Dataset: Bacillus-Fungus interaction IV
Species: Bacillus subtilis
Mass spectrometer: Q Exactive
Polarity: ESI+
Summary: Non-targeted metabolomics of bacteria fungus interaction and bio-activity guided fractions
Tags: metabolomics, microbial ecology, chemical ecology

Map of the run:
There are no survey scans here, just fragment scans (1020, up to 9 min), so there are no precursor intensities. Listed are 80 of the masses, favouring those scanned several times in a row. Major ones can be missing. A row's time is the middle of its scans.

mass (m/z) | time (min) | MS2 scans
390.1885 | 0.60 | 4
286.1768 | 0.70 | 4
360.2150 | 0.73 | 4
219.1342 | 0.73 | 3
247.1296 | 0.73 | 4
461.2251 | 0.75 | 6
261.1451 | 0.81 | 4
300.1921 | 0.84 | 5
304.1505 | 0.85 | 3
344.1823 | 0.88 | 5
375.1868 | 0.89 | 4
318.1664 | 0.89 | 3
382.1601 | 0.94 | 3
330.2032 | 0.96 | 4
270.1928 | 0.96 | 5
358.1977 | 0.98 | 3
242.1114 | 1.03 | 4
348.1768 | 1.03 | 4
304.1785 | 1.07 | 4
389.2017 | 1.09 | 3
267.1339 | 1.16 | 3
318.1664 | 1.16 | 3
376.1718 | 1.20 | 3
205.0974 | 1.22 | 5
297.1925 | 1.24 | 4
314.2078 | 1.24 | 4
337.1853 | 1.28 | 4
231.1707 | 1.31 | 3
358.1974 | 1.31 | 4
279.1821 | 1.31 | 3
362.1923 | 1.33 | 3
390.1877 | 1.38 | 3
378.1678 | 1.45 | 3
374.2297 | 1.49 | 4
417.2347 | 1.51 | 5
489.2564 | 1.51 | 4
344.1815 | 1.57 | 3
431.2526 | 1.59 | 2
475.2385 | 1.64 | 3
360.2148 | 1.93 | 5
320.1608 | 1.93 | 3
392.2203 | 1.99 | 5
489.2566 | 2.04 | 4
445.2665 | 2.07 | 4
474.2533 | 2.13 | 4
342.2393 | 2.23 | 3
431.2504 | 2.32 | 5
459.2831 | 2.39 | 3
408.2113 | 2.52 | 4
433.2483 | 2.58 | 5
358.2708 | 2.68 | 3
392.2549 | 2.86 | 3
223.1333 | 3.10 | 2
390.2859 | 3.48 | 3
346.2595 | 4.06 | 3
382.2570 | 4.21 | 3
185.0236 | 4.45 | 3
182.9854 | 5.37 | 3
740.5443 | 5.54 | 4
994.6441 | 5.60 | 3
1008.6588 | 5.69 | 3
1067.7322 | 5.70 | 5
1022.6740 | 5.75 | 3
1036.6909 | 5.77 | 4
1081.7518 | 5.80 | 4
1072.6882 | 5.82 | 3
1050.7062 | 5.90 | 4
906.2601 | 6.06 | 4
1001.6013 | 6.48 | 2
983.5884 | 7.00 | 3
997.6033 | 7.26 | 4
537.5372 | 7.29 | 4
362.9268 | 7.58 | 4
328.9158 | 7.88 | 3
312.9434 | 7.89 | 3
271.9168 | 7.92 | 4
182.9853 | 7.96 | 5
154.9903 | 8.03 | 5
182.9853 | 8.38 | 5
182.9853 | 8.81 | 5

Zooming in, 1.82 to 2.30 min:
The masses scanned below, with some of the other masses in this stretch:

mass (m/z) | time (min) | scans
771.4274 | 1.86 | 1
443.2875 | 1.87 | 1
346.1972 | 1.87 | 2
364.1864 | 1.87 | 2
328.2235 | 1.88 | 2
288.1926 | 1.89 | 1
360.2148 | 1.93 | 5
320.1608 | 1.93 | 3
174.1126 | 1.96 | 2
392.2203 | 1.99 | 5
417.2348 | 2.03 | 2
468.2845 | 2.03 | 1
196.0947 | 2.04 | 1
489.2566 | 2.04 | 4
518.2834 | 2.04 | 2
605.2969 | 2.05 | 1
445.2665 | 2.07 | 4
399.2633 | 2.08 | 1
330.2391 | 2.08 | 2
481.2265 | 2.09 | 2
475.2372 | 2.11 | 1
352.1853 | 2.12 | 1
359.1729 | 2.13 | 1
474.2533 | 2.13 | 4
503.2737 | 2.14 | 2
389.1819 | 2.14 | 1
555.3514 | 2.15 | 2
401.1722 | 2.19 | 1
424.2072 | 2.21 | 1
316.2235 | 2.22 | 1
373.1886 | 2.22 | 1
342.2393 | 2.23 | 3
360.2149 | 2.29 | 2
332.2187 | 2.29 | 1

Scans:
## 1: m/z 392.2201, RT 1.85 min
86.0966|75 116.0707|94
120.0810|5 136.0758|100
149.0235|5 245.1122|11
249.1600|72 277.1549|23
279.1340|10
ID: C20H30N3O5+; most likely C20H29N3O5 as [M+H]+. No structure assigned. Class: Carboxylic acids and derivatives.
Assigned peaks:
- 86.0966 = C5H12N+
- 116.0707 = C5H10NO2+
- 120.0810 = C8H10N+
- 136.0758 = C8H10NO+
- 149.0235 = C8H5O3+
- 249.1600 = C14H21N2O2+ (C6H9NO3 lost)
- 277.1549 = C15H21N2O3+ (C5H9NO2 lost)
- 279.1340 = C14H19N2O4+ (C6H11NO lost)
Ranked candidates for C20H29N3O5 [M+H]+:
- Leu-Tyr-Pro, CC(C)CC(N)C(=O)NC(Cc1ccc(O)cc1)C(=O)N1CCCC1C(=O)O: 0.20
- Ile-Tyr-Pro, CCC(C)C(N)C(=O)NC(Cc1ccc(O)cc1)C(=O)N1CCCC1C(=O)O: 0.11
- not listed: 0.69

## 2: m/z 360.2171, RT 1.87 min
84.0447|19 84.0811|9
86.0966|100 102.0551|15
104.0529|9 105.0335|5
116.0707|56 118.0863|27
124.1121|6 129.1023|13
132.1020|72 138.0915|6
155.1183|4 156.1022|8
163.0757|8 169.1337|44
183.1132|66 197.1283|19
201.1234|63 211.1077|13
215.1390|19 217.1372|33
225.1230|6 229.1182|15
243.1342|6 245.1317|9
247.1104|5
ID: Ion formula probably C21H30NO4+. This spectrum alone may not be enough to confirm it.
Assigned peaks:
- 84.0447 = C4H6NO+
- 84.0811 = C5H10N+
- 86.0966 = C5H12N+
- 102.0551 = C4H8NO2+
- 105.0335 = C7H5O+
- 116.0707 = C5H10NO2+
- 118.0863 = C5H12NO2+
- 124.1121 = C8H14N+
- 132.1020 = C6H14NO2+
- 138.0915 = C8H12NO+
- 156.1022 = C8H14NO2+
- 163.0757 = C10H11O2+ (C11H19NO2 lost)
- 245.1317 = C19H17+

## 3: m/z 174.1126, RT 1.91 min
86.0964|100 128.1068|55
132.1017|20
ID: Tentatively N-acetyl-l-leucine, CC(=O)NC(CC(C)C)C(=O)O or a related isomer (C8H15NO3, [M+H]+). Class: Carboxylic acids and derivatives.
Assigned peaks:
- 86.0964 = C5H12N+ (C3H4O3 lost)
- 128.1068 = C7H14NO+ (CH2O2 lost)
- 132.1017 = C6H14NO2+ (C2H2O lost)

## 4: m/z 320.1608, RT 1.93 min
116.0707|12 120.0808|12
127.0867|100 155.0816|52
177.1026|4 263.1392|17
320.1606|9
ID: [M+H]+ of C16H21N3O4; probably Gly-Pro-Phe, NCC(=O)N1CCCC1C(=O)NC(Cc1ccccc1)C(=O)O or a near isomer. Class: Polypeptides.
Assigned peaks:
- 116.0707 = C5H10NO2+
- 120.0808 = C8H10N+
- 127.0867 = C6H11N2O+ (C10H11NO3 lost)
- 155.0816 = C7H11N2O2+ (C9H11NO2 lost)
- 177.1026 = C10H13N2O+ (C6H9NO3 lost)
- 263.1392 = C14H19N2O3+ (C2H3NO lost)
- 320.1606 = C16H22N3O4+ (precursor)

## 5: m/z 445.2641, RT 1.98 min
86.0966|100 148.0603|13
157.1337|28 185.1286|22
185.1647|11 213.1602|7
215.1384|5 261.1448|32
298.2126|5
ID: C20H37N4O7+; most likely C20H36N4O7 as [M+H]+. No structure assigned. A better scan would help confirm this.
Assigned peaks:
- 86.0966 = C5H12N+
- 148.0603 = C5H10NO4+
- 157.1337 = C8H17N2O+
- 185.1286 = C9H17N2O2+
- 185.1647 = C10H21N2O+
- 213.1602 = C11H21N2O2+
- 215.1384 = C10H19N2O3+
- 261.1448 = C11H21N2O5+ (C9H16N2O2 lost)
- 298.2126 = C15H28N3O3+ (C5H9NO4 lost)

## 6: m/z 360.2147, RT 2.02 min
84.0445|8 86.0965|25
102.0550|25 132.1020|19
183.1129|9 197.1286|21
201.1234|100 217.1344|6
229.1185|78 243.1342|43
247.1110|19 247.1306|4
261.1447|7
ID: Tentatively Leu-Glu-Val, CC(C)CC(N)C(=O)NC(CCC(=O)O)C(=O)NC(C(=O)O)C(C)C or a related isomer (C16H29N3O6, [M+H]+).
Assigned peaks:
- 84.0445 = C4H6NO+
- 86.0965 = C5H12N+
- 102.0550 = C4H8NO2+
- 132.1020 = C6H14NO2+
- 183.1129 = C9H15N2O2+ (C7H15NO4 lost)
- 197.1286 = C10H17N2O2+ (C6H13NO4 lost)
- 201.1234 = C9H17N2O3+ (C7H13NO3 lost)
- 217.1344 = C13H17N2O+
- 229.1185 = C10H17N2O4+ (C6H13NO2 lost)
- 243.1342 = C11H19N2O4+ (C5H11NO2 lost)
- 261.1447 = C11H21N2O5+ (C5H9NO lost)

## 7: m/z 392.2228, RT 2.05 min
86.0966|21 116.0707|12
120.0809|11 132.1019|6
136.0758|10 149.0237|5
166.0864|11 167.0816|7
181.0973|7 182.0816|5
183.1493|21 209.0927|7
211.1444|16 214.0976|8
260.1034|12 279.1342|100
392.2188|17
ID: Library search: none. No formula scored well. Small ions: 167.0816 C8H11N2O2+, 136.0758 C8H10NO+, 132.1019 C6H14NO2+, 120.0809 C8H10N+, 116.0707 C5H10NO2+, 86.0966 C5H12N+. Possible markers: 86.0966 (leucine or isoleucine immonium).

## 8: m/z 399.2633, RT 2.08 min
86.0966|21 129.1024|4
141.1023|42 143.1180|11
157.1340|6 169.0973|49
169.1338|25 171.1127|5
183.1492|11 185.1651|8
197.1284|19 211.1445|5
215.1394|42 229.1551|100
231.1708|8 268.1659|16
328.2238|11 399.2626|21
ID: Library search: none. Formula candidates: C24H35N2O3+ 0.17. Small ions: 169.1338 C9H17N2O+, 169.0973 C8H13N2O2+, 157.1340 C8H17N2O+, 143.1180 C7H15N2O+, 141.1023 C7H13N2O+, 86.0966 C5H12N+. Possible markers: 86.0966 (leucine or isoleucine immonium).

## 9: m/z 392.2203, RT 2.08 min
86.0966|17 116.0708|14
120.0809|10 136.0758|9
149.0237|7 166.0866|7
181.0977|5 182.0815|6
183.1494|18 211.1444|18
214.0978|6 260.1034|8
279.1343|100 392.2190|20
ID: C20H30N3O5+; most likely C20H29N3O5 as [M+H]+. No structure assigned.
Assigned peaks:
- 86.0966 = C5H12N+
- 116.0708 = C5H10NO2+
- 120.0809 = C8H10N+
- 136.0758 = C8H10NO+
- 149.0237 = C8H5O3+
- 166.0866 = C9H12NO2+
- 181.0977 = C9H13N2O2+
- 182.0815 = C9H12NO3+
- 183.1494 = C10H19N2O+
- 211.1444 = C11H19N2O2+ (C9H11NO3 lost)
- 214.0978 = C12H12N3O+ (C8H18O4 lost)
- 260.1034 = C13H14N3O3+ (C7H16O2 lost)
- 279.1343 = C14H19N2O4+ (C6H11NO lost)
- 392.2190 = C20H30N3O5+ (precursor)

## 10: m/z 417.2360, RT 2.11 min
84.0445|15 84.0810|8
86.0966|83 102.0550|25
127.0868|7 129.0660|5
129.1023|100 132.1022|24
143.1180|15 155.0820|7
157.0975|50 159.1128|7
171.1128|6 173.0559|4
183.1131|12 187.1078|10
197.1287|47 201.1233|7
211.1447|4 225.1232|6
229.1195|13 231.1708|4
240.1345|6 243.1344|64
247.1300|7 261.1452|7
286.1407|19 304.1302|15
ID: C18H33N4O7+; most likely C18H32N4O7 as [M+H]+. No structure assigned.
Assigned peaks:
- 84.0445 = C4H6NO+
- 84.0810 = C5H10N+
- 86.0966 = C5H12N+
- 102.0550 = C4H8NO2+
- 127.0868 = C6H11N2O+
- 129.0660 = C5H9N2O2+
- 129.1023 = C6H13N2O+
- 132.1022 = C6H14NO2+
- 143.1180 = C7H15N2O+
- 155.0820 = C7H11N2O2+
- 157.0975 = C7H13N2O2+
- 159.1128 = C7H15N2O2+
- 171.1128 = C8H15N2O2+
- 173.0559 = C6H9N2O4+
- 183.1131 = C9H15N2O2+
- 187.1078 = C8H15N2O3+
- 197.1287 = C10H17N2O2+
- 201.1233 = C9H17N2O3+
- 211.1447 = C11H19N2O2+
- 225.1232 = C11H17N2O3+ (C7H16N2O4 lost)
- 231.1708 = C11H23N2O3+ (C7H10N2O4 lost)
- 240.1345 = C11H18N3O3+ (C7H15NO4 lost)
- 243.1344 = C11H19N2O4+ (C7H14N2O3 lost)
- 247.1300 = C10H19N2O5+ (C8H14N2O2 lost)
- 261.1452 = C11H21N2O5+ (C7H12N2O2 lost)
- 286.1407 = C12H20N3O5+ (C6H13NO2 lost)
- 304.1302 = C15H18N3O4+

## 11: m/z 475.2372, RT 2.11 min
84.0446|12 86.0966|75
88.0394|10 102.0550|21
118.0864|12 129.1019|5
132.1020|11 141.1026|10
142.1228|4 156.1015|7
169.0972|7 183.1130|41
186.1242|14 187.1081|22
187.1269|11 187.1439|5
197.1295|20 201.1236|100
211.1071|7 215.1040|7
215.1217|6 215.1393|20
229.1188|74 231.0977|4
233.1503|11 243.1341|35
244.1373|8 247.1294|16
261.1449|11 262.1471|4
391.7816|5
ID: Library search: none. Formula candidates: C24H35N4O4S+ 0.08. Small ions: 169.0972 C8H13N2O2+, 141.1026 C7H13N2O+, 132.1020 C6H14NO2+, 118.0864 C5H12NO2+, 102.0550 C4H8NO2+, 88.0394 C3H6NO2+, 86.0966 C5H12N+, 84.0446 C4H6NO+. Possible markers: 86.0966 (leucine or isoleucine immonium).

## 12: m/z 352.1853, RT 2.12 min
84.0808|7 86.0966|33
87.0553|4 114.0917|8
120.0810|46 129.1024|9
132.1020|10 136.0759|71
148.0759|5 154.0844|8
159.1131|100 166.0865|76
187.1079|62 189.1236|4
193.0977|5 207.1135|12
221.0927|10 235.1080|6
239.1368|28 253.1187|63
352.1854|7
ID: Tentatively Val-Ser-Phe, CC(C)C(N)C(=O)NC(CO)C(=O)NC(Cc1ccccc1)C(=O)O or a related isomer (C17H25N3O5, [M+H]+). Class: Polypeptides.
Assigned peaks:
- 84.0808 = C5H10N+
- 86.0966 = C5H12N+
- 87.0553 = C3H7N2O+
- 114.0917 = C6H12NO+
- 120.0810 = C8H10N+
- 129.1024 = C6H13N2O+
- 132.1020 = C6H14NO2+
- 136.0759 = C8H10NO+
- 148.0759 = C9H10NO+
- 159.1131 = C7H15N2O2+ (C10H11NO3 lost)
- 166.0865 = C9H12NO2+ (C8H14N2O3 lost)
- 187.1079 = C8H15N2O3+ (C9H11NO2 lost)
- 189.1236 = C8H17N2O3+ (C9H9NO2 lost)
- 193.0977 = C10H13N2O2+ (C7H13NO3 lost)
- 207.1135 = C11H15N2O2+ (C6H11NO3 lost)
- 221.0927 = C11H13N2O3+ (C6H13NO2 lost)
- 235.1080 = C12H15N2O3+ (C5H11NO2 lost)
- 253.1187 = C12H17N2O4+ (C5H9NO lost)
- 352.1854 = C17H26N3O5+ (precursor)

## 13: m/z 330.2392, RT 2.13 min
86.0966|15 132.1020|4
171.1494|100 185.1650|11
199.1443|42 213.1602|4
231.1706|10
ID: C16H32N3O4+; most likely C16H31N3O4 as [M+H]+. No structure assigned.
Assigned peaks:
- 86.0966 = C5H12N+
- 132.1020 = C6H14NO2+ (C10H18N2O2 lost)
- 171.1494 = C9H19N2O+ (C7H13NO3 lost)
- 185.1650 = C10H21N2O+ (C6H11NO3 lost)
- 199.1443 = C10H19N2O2+ (C6H13NO2 lost)
- 213.1602 = C11H21N2O2+ (C5H11NO2 lost)
- 231.1706 = C11H23N2O3+ (C5H9NO lost)
Ranked candidates for C16H31N3O4 [M+H]+:
- Val-Val-Ile, CCC(C)C(NC(=O)C(NC(=O)C(N)C(C)C)C(C)C)C(=O)O: 0.25
- Val-Val-Leu, CC(C)CC(NC(=O)C(NC(=O)C(N)C(C)C)C(C)C)C(=O)O: 0.16
- not listed: 0.59

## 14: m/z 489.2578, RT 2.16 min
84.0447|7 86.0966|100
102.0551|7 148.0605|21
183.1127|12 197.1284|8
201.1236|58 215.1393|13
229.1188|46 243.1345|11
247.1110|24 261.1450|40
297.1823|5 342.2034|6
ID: C21H37N4O9+; most likely C21H36N4O9 as [M+H]+. No structure assigned. Class: Polypeptides.
Assigned peaks:
- 84.0447 = C4H6NO+
- 86.0966 = C5H12N+
- 102.0551 = C4H8NO2+
- 148.0605 = C5H10NO4+
- 183.1127 = C9H15N2O2+
- 197.1284 = C10H17N2O2+
- 201.1236 = C9H17N2O3+
- 215.1393 = C10H19N2O3+
- 229.1188 = C10H17N2O4+
- 243.1345 = C11H19N2O4+
- 261.1450 = C11H21N2O5+
- 297.1823 = C15H25N2O4+ (C6H12N2O5 lost)
- 342.2034 = C16H28N3O5+ (C5H9NO4 lost)

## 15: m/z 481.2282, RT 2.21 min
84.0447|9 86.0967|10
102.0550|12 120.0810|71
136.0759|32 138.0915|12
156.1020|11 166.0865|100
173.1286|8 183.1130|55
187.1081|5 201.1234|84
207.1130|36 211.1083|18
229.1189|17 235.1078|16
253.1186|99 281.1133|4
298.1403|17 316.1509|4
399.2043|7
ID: C22H33N4O8+; most likely C22H32N4O8 as [M+H]+. No structure assigned. Class: Polypeptides.
Assigned peaks:
- 84.0447 = C4H6NO+
- 86.0967 = C5H12N+
- 102.0550 = C4H8NO2+
- 120.0810 = C8H10N+
- 136.0759 = C8H10NO+
- 138.0915 = C8H12NO+
- 156.1020 = C8H14NO2+
- 166.0865 = C9H12NO2+
- 173.1286 = C8H17N2O2+
- 183.1130 = C9H15N2O2+
- 187.1081 = C8H15N2O3+
- 201.1234 = C9H17N2O3+
- 207.1130 = C11H15N2O2+
- 211.1083 = C10H15N2O3+
- 229.1189 = C10H17N2O4+
- 235.1078 = C12H15N2O3+
- 253.1186 = C12H17N2O4+
- 281.1133 = C13H17N2O5+
- 298.1403 = C13H20N3O5+ (C9H13NO3 lost)
- 316.1509 = C13H22N3O6+ (C9H11NO2 lost)
- 399.2043 = C21H27N4O4+
Ranked candidates for C22H32N4O8 [M+H]+:
- CC(C)C(NC(=O)C(N)CCC(=O)O)C(=O)NC(CO)C(=O)NC(Cc1ccccc1)C(=O)O (in silico): 0.19
- not listed: 0.81

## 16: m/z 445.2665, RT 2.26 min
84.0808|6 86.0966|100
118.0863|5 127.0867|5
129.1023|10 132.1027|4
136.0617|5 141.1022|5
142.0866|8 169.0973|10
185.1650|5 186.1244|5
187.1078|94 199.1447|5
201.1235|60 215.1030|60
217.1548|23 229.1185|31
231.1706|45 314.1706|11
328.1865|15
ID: C20H37N4O7+; most likely C20H36N4O7 as [M+H]+. No structure assigned. Class: Polypeptides.
Assigned peaks:
- 84.0808 = C5H10N+
- 86.0966 = C5H12N+
- 118.0863 = C5H12NO2+
- 127.0867 = C6H11N2O+
- 129.1023 = C6H13N2O+
- 132.1027 = C6H14NO2+
- 141.1022 = C7H13N2O+
- 142.0866 = C7H12NO2+
- 169.0973 = C8H13N2O2+
- 185.1650 = C10H21N2O+
- 186.1244 = C8H16N3O2+
- 187.1078 = C8H15N2O3+
- 199.1447 = C10H19N2O2+
- 201.1235 = C9H17N2O3+
- 215.1030 = C9H15N2O4+
- 217.1548 = C10H21N2O3+
- 229.1185 = C10H17N2O4+
- 231.1706 = C11H23N2O3+
- 314.1706 = C14H24N3O5+ (C6H13NO2 lost)
- 328.1865 = C15H26N3O5+ (C5H11NO2 lost)

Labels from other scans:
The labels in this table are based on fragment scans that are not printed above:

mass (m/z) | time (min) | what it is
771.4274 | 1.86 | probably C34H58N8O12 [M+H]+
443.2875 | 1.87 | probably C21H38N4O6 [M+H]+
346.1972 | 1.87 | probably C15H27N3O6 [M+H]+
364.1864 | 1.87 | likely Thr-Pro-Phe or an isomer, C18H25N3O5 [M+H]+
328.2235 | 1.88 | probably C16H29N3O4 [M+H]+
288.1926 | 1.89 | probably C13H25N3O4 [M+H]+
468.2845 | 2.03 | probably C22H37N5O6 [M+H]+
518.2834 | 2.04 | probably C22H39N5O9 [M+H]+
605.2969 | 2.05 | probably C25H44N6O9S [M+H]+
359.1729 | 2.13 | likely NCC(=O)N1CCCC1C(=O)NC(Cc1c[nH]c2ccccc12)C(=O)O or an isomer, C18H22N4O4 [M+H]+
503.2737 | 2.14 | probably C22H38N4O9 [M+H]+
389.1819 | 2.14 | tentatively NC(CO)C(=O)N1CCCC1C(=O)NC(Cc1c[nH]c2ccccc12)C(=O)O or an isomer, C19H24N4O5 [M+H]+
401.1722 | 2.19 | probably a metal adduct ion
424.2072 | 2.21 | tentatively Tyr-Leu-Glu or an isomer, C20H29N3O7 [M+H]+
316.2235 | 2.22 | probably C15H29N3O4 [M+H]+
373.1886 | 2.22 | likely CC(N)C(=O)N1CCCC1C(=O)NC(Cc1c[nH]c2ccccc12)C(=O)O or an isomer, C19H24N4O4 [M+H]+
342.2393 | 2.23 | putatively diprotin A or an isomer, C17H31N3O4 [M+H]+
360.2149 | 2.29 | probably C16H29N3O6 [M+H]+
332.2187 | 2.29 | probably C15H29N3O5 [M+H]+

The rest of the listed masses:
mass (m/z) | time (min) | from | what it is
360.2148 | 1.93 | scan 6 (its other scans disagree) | tentatively Leu-Glu-Val or an isomer, C16H29N3O6 [M+H]+
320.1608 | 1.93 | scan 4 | likely Gly-Pro-Phe or an isomer, C16H21N3O4 [M+H]+
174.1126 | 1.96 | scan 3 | tentatively N-acetyl-l-leucine or an isomer, C8H15NO3 [M+H]+
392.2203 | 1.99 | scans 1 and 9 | probably C20H29N3O5 [M+H]+
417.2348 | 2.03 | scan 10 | probably C18H32N4O7 [M+H]+
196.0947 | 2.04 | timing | probably [M+Na]+ of the molecule that gives 174.1126 (tentatively N-acetyl-l-leucine or an isomer)
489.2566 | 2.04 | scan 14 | probably C21H36N4O9 [M+H]+
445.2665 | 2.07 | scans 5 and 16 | probably C20H36N4O7 [M+H]+
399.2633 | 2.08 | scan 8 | unknown
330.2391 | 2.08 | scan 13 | probably C16H31N3O4 [M+H]+
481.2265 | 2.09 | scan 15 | probably C22H32N4O8 [M+H]+
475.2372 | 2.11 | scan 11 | unknown
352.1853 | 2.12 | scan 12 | tentatively Val-Ser-Phe or an isomer, C17H25N3O5 [M+H]+
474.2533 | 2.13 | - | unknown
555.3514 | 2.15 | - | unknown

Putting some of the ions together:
- At 1.96 min, 2 masses probably come from one molecule, tentatively N-acetyl-l-leucine or an isomer (C8H15NO3): 174.1126 [M+H]+ and 196.0947 [M+Na]+.